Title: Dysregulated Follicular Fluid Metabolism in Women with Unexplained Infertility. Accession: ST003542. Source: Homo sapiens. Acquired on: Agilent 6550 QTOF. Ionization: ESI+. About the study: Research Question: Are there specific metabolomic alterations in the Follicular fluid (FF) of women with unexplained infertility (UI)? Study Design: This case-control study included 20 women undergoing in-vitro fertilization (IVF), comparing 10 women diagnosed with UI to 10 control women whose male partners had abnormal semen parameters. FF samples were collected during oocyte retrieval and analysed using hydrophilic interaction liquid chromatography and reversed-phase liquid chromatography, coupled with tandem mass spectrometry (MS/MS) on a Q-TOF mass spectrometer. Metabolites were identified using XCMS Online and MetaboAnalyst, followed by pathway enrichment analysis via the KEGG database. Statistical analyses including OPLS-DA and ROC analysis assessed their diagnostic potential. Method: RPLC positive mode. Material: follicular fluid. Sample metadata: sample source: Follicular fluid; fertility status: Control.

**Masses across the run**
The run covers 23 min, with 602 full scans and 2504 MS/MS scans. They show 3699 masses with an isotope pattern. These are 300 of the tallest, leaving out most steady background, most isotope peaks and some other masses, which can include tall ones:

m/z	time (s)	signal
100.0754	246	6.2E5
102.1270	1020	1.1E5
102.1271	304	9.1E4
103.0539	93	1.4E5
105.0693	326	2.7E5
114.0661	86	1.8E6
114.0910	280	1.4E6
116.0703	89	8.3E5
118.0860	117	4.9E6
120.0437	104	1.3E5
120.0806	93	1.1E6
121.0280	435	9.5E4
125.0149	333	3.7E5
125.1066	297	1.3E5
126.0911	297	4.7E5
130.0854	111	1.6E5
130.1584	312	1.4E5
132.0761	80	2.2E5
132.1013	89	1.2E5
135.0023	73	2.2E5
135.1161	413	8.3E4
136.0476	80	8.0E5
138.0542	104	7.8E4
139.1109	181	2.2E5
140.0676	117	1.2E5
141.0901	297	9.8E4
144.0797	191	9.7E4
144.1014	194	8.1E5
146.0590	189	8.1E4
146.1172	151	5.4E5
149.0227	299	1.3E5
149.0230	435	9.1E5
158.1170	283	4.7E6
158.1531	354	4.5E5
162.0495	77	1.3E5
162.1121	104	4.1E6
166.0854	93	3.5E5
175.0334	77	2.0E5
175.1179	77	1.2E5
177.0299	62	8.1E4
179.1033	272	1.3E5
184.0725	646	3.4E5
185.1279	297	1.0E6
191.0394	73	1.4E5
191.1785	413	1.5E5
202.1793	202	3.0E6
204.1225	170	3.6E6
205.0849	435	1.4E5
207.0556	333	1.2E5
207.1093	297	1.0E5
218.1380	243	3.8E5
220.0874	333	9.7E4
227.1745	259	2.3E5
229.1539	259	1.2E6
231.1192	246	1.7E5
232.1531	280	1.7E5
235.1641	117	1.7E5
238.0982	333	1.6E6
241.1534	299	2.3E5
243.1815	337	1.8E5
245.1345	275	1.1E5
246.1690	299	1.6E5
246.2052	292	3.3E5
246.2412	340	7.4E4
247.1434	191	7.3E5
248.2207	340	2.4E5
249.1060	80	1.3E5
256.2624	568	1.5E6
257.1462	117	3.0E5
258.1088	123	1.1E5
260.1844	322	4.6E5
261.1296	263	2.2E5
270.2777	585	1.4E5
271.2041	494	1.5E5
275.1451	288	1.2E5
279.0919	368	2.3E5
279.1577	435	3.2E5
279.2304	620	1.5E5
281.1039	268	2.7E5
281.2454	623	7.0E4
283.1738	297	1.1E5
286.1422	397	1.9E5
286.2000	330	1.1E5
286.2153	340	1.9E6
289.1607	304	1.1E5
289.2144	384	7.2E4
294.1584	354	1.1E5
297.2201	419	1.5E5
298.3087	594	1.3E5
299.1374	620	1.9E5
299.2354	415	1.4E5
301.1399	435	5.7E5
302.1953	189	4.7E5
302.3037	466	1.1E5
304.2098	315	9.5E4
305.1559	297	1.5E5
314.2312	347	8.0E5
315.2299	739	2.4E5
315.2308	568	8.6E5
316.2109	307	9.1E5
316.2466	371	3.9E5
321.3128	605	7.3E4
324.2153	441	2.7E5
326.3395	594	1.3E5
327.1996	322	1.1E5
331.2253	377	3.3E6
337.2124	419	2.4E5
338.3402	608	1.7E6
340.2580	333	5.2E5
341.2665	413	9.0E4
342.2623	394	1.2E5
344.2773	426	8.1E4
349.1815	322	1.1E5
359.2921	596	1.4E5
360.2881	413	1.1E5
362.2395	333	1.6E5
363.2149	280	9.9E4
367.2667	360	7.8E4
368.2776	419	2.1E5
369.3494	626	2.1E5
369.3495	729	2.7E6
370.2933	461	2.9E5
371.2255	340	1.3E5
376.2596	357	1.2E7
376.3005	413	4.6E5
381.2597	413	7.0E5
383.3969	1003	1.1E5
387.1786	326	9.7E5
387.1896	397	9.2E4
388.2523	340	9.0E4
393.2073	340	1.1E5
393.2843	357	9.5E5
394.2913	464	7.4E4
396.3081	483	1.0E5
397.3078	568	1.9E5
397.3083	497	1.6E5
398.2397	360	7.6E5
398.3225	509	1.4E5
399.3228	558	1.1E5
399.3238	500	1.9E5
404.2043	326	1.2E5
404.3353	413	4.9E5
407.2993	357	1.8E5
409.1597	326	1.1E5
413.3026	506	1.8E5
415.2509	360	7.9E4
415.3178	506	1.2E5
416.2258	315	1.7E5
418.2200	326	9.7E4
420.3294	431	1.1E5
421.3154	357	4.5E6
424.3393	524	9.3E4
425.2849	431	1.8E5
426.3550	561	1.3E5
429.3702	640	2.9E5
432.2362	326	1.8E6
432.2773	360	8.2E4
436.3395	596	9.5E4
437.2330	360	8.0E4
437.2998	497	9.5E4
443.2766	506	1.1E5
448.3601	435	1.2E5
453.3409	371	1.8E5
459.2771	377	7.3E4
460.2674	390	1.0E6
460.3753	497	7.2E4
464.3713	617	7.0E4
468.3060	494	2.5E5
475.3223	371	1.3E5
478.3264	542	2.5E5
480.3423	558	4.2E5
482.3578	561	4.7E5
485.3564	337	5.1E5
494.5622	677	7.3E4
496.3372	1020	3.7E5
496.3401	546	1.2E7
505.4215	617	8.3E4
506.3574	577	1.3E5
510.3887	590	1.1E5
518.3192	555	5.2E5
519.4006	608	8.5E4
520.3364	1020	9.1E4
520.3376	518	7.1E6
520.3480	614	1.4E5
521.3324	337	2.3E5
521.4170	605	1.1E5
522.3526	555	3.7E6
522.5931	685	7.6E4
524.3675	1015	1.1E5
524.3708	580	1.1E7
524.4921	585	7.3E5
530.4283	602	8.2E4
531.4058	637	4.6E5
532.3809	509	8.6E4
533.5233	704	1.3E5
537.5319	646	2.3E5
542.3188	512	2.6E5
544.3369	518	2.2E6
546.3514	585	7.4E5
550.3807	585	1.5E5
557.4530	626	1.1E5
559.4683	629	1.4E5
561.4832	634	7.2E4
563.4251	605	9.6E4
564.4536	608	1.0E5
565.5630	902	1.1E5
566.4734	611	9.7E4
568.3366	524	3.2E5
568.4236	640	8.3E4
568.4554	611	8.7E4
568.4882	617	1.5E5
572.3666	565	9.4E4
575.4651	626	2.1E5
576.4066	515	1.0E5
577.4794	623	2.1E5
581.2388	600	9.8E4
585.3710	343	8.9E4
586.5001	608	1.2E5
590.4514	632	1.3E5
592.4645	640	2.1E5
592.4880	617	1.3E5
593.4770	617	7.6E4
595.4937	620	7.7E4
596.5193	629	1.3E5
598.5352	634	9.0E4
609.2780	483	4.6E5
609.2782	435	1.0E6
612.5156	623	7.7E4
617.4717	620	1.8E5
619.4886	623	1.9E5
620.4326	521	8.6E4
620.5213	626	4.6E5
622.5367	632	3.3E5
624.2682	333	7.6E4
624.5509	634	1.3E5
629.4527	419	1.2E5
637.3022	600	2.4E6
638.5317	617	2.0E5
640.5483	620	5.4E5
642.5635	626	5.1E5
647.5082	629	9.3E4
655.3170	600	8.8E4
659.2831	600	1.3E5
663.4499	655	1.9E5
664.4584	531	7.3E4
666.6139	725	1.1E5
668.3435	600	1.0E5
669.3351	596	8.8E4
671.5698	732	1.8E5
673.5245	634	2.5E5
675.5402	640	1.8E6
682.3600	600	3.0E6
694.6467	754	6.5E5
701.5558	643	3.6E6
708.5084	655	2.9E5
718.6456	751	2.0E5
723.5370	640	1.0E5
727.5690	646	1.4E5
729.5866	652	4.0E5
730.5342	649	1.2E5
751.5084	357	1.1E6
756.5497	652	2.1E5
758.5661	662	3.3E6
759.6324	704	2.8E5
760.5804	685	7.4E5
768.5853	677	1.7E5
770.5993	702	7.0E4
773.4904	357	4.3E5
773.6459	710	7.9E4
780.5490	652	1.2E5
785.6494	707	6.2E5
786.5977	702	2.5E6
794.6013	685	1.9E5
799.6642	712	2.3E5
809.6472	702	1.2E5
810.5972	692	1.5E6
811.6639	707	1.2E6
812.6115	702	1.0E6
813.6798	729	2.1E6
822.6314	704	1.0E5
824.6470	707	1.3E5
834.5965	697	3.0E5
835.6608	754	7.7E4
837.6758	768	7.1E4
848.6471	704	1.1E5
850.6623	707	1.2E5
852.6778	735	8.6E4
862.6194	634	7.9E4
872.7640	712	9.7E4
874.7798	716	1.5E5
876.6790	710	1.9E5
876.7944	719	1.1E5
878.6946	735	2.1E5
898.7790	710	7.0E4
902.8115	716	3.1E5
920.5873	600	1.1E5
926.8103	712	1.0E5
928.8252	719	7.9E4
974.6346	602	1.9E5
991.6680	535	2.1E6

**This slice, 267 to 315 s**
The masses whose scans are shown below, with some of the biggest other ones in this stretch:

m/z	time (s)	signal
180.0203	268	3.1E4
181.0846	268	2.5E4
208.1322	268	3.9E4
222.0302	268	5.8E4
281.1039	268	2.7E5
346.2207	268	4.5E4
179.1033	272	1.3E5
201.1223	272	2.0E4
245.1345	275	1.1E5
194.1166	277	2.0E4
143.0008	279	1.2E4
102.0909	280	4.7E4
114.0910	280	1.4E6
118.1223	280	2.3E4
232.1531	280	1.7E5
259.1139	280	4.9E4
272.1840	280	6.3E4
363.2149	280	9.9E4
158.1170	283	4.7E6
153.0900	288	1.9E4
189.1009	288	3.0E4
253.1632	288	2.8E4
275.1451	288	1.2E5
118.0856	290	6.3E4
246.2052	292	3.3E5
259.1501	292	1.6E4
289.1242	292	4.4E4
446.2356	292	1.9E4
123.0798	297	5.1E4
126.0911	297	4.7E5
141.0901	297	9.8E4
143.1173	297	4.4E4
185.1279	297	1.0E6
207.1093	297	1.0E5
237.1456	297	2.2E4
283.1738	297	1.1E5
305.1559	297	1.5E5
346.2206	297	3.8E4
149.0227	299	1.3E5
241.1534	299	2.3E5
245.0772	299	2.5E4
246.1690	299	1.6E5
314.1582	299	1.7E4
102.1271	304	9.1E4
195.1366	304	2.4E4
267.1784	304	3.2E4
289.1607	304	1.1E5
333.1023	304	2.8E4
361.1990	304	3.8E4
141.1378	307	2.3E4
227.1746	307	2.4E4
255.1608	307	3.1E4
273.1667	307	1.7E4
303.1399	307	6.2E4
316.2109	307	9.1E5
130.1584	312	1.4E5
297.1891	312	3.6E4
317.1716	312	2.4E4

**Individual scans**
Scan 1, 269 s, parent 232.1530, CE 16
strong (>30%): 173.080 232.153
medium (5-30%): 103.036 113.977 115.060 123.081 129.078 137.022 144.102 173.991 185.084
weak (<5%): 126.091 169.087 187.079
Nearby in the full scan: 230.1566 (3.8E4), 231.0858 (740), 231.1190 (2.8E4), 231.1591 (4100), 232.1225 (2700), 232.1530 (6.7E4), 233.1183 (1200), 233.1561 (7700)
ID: Tentative composition C11H22NO4+. Confidence 0.87.
Assigned peaks: 232.153 precursor; 173.080 C8H13O4+ (loss of C3H9N); 126.091 C7H12NO+; 123.081 C8H11O+

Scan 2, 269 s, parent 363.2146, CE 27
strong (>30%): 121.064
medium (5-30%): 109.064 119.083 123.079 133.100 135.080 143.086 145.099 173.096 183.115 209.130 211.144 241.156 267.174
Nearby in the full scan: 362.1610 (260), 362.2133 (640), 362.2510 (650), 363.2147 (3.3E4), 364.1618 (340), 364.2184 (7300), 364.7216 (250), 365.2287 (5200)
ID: Hydrocortisone, CC12CCC(=O)C=C1CCC1C2C(O)CC2(C)C1CCC2(O)C(=O)CO or a close isomer (C21H30O5, [M+H]+). Confidence 0.93. Likely class: Steroids and steroid derivatives.
Possible structures for C21H30O5 [M+H]+ (probability): Hydrocortisone, CC12CCC(=O)C=C1CCC1C2C(O)CC2(C)C1CCC2(O)C(=O)CO: 0.47; CC12CCC(=O)C=C1CCC1(O)C2CCC2(C)C1CCC2(O)C(=O)CO: 0.14; CC12CCC(=O)C=C1CCC1C3CCC(O)(C(=O)CO)C3(C)CCC12O: 0.08; 18-hydroxycorticosterone, CC12CCC(=O)C=C1CCC1C2C(O)CC2(CO)C(C(=O)CO)CCC12: 0.06; 6-Hydroxycorticosterone, CC12CCC(=O)C=C1C(O)CC1C2C(O)CC2(C)C(C(=O)CO)CCC12: 0.03; something else: 0.22
Assigned peaks: 267.174 C19H23O+; 241.156 C17H21O+; 173.096 C12H13O+; 135.080 C9H11O+; 133.100 C10H13+; 123.079 C8H11O+; 121.064 C8H9O+; 109.064 C7H9O+

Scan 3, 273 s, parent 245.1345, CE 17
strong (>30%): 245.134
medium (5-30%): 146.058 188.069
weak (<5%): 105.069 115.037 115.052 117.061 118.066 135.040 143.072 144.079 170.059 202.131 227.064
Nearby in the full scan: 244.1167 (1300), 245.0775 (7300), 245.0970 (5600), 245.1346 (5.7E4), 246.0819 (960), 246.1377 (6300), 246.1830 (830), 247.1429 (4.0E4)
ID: Low-mass fragments fit 105.069 C8H9+.

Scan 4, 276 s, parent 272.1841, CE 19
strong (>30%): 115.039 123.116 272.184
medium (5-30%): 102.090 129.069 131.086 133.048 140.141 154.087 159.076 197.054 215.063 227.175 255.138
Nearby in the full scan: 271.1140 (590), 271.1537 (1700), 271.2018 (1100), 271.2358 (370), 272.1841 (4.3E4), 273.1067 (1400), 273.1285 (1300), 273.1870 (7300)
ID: Tentative composition C14H26NO4+. A better scan would help confirm this. Confidence 0.79.
Assigned peaks: 272.184 precursor; 140.141 C9H18N+; 129.069 C10H9+; 123.116 C9H15+; 115.039 C5H7O3+; 102.090 C5H12NO+

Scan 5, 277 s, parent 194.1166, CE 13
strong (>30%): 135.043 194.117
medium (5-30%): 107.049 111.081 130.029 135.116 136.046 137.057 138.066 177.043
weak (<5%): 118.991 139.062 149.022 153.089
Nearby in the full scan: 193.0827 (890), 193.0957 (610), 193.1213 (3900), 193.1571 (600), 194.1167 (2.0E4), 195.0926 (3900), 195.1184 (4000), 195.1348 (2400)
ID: Composition C11H16NO2+; not identified further. Confidence 0.99.
Assigned peaks: 194.117 precursor; 138.066 C8H10O2+•; 135.116 C10H15+ (loss of CHNO2); 135.043 C8H7O2+ (loss of C3H9N); 111.081 C7H11O+ (loss of C4H5NO); 107.049 C7H7O+ (loss of C4H9NO)

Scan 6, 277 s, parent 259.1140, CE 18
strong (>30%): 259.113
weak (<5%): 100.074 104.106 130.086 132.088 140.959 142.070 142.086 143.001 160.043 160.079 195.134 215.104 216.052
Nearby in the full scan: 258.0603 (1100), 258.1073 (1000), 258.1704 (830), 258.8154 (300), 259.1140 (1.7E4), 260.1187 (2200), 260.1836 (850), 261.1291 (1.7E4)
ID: Low-mass fragments fit 130.086 C6H12NO2+, 104.106 C5H14NO+.

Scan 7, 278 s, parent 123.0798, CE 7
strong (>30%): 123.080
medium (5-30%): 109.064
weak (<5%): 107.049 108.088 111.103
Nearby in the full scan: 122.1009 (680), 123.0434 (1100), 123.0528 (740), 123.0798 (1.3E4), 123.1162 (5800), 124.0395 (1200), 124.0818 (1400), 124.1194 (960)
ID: Composition C8H11O+; not identified further. Possibly formed in the source. Confidence 1.00.
Assigned peaks: 123.080 precursor; 109.064 C7H9O+ (loss of CH2); 107.049 C7H7O+ (loss of CH4)

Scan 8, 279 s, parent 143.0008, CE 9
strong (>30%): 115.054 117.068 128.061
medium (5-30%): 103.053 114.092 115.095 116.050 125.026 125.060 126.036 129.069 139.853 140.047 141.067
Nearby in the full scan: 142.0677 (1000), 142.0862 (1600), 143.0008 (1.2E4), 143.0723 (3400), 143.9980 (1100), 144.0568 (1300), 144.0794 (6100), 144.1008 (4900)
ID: No annotation.

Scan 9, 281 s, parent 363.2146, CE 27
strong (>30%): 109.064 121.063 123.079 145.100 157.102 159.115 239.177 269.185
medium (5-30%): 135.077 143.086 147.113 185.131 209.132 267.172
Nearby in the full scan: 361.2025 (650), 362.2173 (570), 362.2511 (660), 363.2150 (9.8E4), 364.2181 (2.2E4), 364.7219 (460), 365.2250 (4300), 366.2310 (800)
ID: Hydrocortisone, CC12CCC(=O)C=C1CCC1C2C(O)CC2(C)C1CCC2(O)C(=O)CO or a close isomer (C21H30O5, [M+H]+). Confidence 0.94.
Possible structures for C21H30O5 [M+H]+ (probability): Hydrocortisone, CC12CCC(=O)C=C1CCC1C2C(O)CC2(C)C1CCC2(O)C(=O)CO: 0.44; CC12CCC(=O)C=C1CCC1(O)C2CCC2(C)C1CCC2(O)C(=O)CO: 0.09; 18-hydroxycorticosterone, CC12CCC(=O)C=C1CCC1C2C(O)CC2(CO)C(C(=O)CO)CCC12: 0.08; CC12CCC(=O)C=C1CCC1C3CCC(O)(C(=O)CO)C3(C)CCC12O: 0.07; CC12CCC(=O)C=C1CCC1C2CCC2(C)C1C(O)CC2(O)C(=O)CO: 0.04; something else: 0.28
Assigned peaks: 267.172 C19H23O+; 239.177 C18H23+; 185.131 C14H17+; 159.115 C12H15+; 145.100 C11H13+; 123.079 C8H11O+; 121.063 C8H9O+; 109.064 C7H9O+

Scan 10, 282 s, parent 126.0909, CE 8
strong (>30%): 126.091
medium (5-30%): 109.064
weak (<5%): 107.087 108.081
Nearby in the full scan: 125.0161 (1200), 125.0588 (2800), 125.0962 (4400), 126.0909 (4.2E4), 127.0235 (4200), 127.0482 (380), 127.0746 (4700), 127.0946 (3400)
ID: Composition C7H12NO+; not identified further. Confidence 0.97.
Assigned peaks: 126.091 precursor; 109.064 C7H9O+ (loss of NH3)

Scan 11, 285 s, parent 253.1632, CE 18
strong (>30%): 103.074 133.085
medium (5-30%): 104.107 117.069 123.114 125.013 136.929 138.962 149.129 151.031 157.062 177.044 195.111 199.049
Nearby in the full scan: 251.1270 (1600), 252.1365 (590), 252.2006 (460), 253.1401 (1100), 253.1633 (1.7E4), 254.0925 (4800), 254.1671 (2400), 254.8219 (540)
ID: Tentative composition C11H25O6+. Some main peaks are unassigned, so the spectrum may be mixed.

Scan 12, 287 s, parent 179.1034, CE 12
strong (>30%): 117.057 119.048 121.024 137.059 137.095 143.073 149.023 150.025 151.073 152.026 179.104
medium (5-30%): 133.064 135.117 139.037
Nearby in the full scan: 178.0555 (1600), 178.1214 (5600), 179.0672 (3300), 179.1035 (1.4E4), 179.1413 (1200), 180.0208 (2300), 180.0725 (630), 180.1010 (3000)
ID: Low-mass fragments fit 137.095 C9H13O+.

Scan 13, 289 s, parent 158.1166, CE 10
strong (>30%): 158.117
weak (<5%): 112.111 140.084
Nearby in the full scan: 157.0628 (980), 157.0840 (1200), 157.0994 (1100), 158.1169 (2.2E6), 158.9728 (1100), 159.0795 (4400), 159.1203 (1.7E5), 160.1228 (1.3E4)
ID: C8H16NO2+; most likely C8H15NO2 as [M+H]+. No structure assigned. A better scan would help confirm this. Confidence 0.87.
Assigned peaks: 158.117 precursor; 112.111 C7H14N+ (loss of CH2O2)

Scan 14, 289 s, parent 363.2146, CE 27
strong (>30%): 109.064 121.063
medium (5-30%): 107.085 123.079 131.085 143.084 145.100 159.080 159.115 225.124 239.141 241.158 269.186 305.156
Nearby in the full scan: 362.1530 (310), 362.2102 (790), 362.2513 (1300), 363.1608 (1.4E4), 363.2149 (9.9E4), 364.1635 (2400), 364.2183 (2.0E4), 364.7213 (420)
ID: C21H30O5, [M+H]+: Hydrocortisone or an isomer (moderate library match). CC12CCC(=O)C=C1CCC1C2C(O)CC2(C)C1CCC2(O)C(=O)CO.
Assigned peaks: 241.158 C17H21O+; 159.080 C11H11O+; 145.100 C11H13+; 143.084 C11H11+; 131.085 C10H11+; 123.079 C8H11O+; 121.063 C8H9O+; 109.064 C7H9O+; 107.085 C8H11+

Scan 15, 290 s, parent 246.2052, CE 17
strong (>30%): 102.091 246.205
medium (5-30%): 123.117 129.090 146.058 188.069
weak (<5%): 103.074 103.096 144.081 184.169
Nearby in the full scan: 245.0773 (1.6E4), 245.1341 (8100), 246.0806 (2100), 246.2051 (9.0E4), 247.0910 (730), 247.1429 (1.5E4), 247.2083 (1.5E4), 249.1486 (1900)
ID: Tentatively CC1(C)CC(OCCO)CC(C)(C)N1CCO (C13H27NO3, [M+H]+). Confidence 0.52.
Possible structures for C13H27NO3 [M+H]+ (probability): CC1(C)CC(OCCO)CC(C)(C)N1CCO: 0.52; something else: 0.48
Assigned peaks: 246.205 precursor; 129.090 C7H13O2+; 123.117 C9H15+; 102.091 C5H12NO+

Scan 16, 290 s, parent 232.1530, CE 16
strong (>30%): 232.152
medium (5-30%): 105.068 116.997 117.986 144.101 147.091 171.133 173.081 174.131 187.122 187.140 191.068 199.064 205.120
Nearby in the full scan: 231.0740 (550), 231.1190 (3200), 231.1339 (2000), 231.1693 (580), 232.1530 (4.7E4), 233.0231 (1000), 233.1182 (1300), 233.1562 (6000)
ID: Tentative composition C11H22NO4+. A better scan would help confirm this.

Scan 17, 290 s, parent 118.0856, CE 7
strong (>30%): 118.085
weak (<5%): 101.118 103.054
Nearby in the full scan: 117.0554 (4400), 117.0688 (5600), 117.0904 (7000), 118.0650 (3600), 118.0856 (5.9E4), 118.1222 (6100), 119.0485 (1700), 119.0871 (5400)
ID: Composition C5H12NO2+; not identified further. A better scan would help confirm this.

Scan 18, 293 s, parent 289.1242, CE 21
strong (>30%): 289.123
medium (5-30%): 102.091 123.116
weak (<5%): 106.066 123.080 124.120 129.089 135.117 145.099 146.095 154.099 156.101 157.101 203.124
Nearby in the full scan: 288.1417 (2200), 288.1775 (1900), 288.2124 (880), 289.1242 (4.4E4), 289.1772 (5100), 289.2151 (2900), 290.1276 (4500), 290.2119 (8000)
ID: Neutral losses: C3H2O3 to 203.124. Low-mass fragments fit 157.101 C12H13+, 135.117 C10H15+, 123.116 C9H15+, 123.080 C8H11O+.

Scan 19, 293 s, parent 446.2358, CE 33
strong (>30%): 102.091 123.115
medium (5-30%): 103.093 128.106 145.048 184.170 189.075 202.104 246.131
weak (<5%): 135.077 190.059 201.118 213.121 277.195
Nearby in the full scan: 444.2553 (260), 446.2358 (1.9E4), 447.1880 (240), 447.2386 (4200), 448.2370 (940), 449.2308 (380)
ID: Tentative composition C21H36NO9+. Confidence 0.52.
Possible structures for C21H35NO9 [M+H]+ (probability): CC1(C)CC(OC(=O)CCC(=O)OCCOC(=O)CCC(=O)O)CC(C)(C)N1CCO (in silico): 0.21; something else: 0.79
Assigned peaks: 246.131 C11H20NO5+; 189.075 C8H13O5+; 145.048 C6H9O4+; 128.106 C7H14NO+; 123.115 C9H15+; 102.091 C5H12NO+

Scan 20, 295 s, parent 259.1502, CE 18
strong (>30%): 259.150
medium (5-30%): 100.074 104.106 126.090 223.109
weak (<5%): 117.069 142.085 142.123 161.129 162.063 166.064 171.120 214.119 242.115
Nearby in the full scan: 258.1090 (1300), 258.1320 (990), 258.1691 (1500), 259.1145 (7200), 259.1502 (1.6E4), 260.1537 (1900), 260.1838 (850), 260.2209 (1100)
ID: Low-mass fragments fit 117.069 C9H9+, 104.106 C5H14NO+.

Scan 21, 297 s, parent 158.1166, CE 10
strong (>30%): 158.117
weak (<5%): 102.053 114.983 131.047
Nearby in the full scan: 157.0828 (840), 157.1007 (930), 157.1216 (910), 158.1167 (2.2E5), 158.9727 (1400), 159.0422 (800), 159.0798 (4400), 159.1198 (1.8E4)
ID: Composition C8H16NO2+; not identified further.

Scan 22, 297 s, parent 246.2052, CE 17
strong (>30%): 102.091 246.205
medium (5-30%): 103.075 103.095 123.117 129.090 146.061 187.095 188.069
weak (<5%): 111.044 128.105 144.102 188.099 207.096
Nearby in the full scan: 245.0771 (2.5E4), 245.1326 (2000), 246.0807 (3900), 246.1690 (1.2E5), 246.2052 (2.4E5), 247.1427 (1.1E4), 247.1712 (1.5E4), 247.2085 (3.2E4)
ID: Tentatively CC1(C)CC(OCCO)CC(C)(C)N1CCO (C13H27NO3, [M+H]+). Confidence 0.51.
Possible structures for C13H27NO3 [M+H]+ (probability): CC1(C)CC(OCCO)CC(C)(C)N1CCO: 0.51; something else: 0.49
Assigned peaks: 246.205 precursor; 129.090 C7H13O2+; 103.075 C5H11O2+; 102.091 C5H12NO+

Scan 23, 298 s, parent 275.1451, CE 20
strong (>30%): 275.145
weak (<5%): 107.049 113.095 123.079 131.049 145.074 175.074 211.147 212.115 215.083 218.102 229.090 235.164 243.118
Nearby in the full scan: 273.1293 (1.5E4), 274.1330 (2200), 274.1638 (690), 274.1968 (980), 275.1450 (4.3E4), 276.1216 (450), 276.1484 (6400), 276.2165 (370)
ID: Neutral losses: CH4O to 243.118. Low-mass fragments fit 107.049 C7H7O+.

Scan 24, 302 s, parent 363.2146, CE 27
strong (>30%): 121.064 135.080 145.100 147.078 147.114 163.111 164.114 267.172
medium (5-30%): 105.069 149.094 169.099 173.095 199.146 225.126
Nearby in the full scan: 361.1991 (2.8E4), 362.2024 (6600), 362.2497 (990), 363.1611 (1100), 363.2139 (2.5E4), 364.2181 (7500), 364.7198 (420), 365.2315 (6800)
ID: Hydrocortisone, CC12CCC(=O)C=C1CCC1C2C(O)CC2(C)C1CCC2(O)C(=O)CO or a close isomer (C21H30O5, [M+H]+). Confidence 0.93.
Possible structures for C21H30O5 [M+H]+ (probability): Hydrocortisone, CC12CCC(=O)C=C1CCC1C2C(O)CC2(C)C1CCC2(O)C(=O)CO: 0.35; CC12CCC(=O)C=C1CCC1(O)C2CCC2(C)C1CCC2(O)C(=O)CO: 0.10; 18-hydroxycorticosterone, CC12CCC(=O)C=C1CCC1C2C(O)CC2(CO)C(C(=O)CO)CCC12: 0.06; 17,19,21-Trihydroxypregn-4-ene-3,20-dione, CC12CCC3C(CCC4=CC(=O)CCC43CO)C1CCC2(O)C(=O)CO: 0.04; something else: 0.45
Assigned peaks: 267.172 C19H23O+; 199.146 C15H19+; 173.095 C12H13O+; 169.099 C13H13+; 163.111 C11H15O+; 145.100 C11H13+; 135.080 C9H11O+; 121.064 C8H9O+; 105.069 C8H9+

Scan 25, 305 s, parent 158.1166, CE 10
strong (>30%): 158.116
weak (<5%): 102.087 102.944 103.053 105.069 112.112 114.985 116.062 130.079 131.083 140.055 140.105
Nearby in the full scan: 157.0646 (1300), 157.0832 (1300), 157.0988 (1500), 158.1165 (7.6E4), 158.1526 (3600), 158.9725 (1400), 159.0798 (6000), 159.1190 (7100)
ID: Composition C8H16NO2+; not identified further.

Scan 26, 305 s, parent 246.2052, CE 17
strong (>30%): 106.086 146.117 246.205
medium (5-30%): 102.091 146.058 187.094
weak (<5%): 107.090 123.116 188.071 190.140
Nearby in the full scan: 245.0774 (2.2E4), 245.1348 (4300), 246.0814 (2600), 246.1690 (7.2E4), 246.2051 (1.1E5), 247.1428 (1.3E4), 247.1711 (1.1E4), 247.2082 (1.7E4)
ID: C13H28NO3+; most likely C13H27NO3 as [M+H]+. No structure assigned. Confidence 0.96.
Possible structures for C13H27NO3 [M+H]+ (probability): CC1(C)CC(O)CC(C)(C)N1CCOCCO (in silico): 0.17; CC(C)(O)CON1C(C)(C)CC(O)CC1(C)C: 0.09; something else: 0.74
Assigned peaks: 246.205 precursor; 146.117 C7H16NO2+; 123.116 C9H15+; 106.086 C4H12NO2+; 102.091 C5H12NO+

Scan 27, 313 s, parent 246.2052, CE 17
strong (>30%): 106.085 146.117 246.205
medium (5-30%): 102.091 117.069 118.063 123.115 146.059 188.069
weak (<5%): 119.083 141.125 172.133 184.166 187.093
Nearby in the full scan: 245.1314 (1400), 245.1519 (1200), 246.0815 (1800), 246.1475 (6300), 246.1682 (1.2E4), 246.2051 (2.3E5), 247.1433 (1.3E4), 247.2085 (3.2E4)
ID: C13H28NO3+; most likely C13H27NO3 as [M+H]+. No structure assigned. A better scan would help confirm this. Confidence 0.89.
Possible structures (probability): CC1(C)CC(O)CC(C)(C)N1CCOCCO as [M+H]+ (in silico): 0.14; CC1(C)CC(O)CC(C)(C)N1C(C)(O)CCO as [M+H]+: 0.04; CC(C)(O)CON1C(C)(C)CC(O)CC1(C)C as [M+H]+: 0.04; CC1(C)CC(O)CC(C)(C)[N+]1(CCO)CCO as [M]+: 0.03; something else: 0.75
Assigned peaks: 246.205 precursor; 146.117 C7H16NO2+; 117.069 C9H9+; 106.085 C4H12NO2+; 102.091 C5H12NO+

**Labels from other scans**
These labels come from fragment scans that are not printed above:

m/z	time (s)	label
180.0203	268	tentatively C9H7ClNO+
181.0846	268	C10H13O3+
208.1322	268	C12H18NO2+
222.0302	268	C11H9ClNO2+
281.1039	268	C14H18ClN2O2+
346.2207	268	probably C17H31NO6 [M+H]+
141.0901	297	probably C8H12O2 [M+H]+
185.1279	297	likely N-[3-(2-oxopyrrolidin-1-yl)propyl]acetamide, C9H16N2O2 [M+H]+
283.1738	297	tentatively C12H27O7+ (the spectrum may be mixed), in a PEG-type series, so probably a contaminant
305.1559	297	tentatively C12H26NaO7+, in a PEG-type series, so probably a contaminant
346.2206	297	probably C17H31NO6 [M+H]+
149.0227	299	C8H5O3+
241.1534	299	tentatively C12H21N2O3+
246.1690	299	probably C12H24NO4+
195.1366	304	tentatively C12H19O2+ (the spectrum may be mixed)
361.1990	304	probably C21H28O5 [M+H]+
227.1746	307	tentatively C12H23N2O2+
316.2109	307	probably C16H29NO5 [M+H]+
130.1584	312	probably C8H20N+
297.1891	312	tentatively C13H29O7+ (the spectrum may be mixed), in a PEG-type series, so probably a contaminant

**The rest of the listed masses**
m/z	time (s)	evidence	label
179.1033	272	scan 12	unknown
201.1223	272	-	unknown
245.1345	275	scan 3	unknown
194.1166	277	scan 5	C11H16NO2+
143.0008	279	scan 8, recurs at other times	unknown (perhaps background, or a peak's tail)
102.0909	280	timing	probably an in-source fragment of the molecule that gives 272.1840 (tentatively C14H26NO4+)
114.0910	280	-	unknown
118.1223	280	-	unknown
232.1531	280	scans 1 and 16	tentatively C11H22NO4+
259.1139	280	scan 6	unknown
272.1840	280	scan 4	tentatively C14H26NO4+
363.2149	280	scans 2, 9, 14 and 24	Hydrocortisone or an isomer, C21H30O5 [M+H]+
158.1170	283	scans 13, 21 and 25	probably C8H15NO2 [M+H]+
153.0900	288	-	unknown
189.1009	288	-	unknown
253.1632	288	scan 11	tentatively C11H25O6+ (the spectrum may be mixed), in a PEG-type series, so probably a contaminant
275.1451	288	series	likely an ethoxylated polymer, in a series 44.026 Da apart in neutral mass
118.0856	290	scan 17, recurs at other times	probably C5H12NO2+ (perhaps background, or a peak's tail)
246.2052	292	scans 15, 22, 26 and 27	tentatively CC1(C)CC(OCCO)CC(C)(C)N1CCO, C13H27NO3 [M+H]+, usually a lab contaminant
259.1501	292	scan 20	unknown
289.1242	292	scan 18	unknown
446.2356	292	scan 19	tentatively C21H36NO9+
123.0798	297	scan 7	C8H11O+
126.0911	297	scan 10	C7H12NO+
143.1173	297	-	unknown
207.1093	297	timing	probably [M+Na]+ of the molecule that gives 185.1279 (likely N-[3-(2-oxopyrrolidin-1-yl)propyl]acetamide)
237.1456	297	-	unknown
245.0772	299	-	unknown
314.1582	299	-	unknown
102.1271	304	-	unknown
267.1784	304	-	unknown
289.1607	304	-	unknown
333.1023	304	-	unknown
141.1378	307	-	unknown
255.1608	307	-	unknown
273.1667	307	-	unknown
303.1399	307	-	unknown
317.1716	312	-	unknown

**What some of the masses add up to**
- At 297 s, 2 masses probably come from one molecule, likely N-[3-(2-oxopyrrolidin-1-yl)propyl]acetamide (C9H16N2O2): 185.1279 [M+H]+ and 207.1093 [M+Na]+.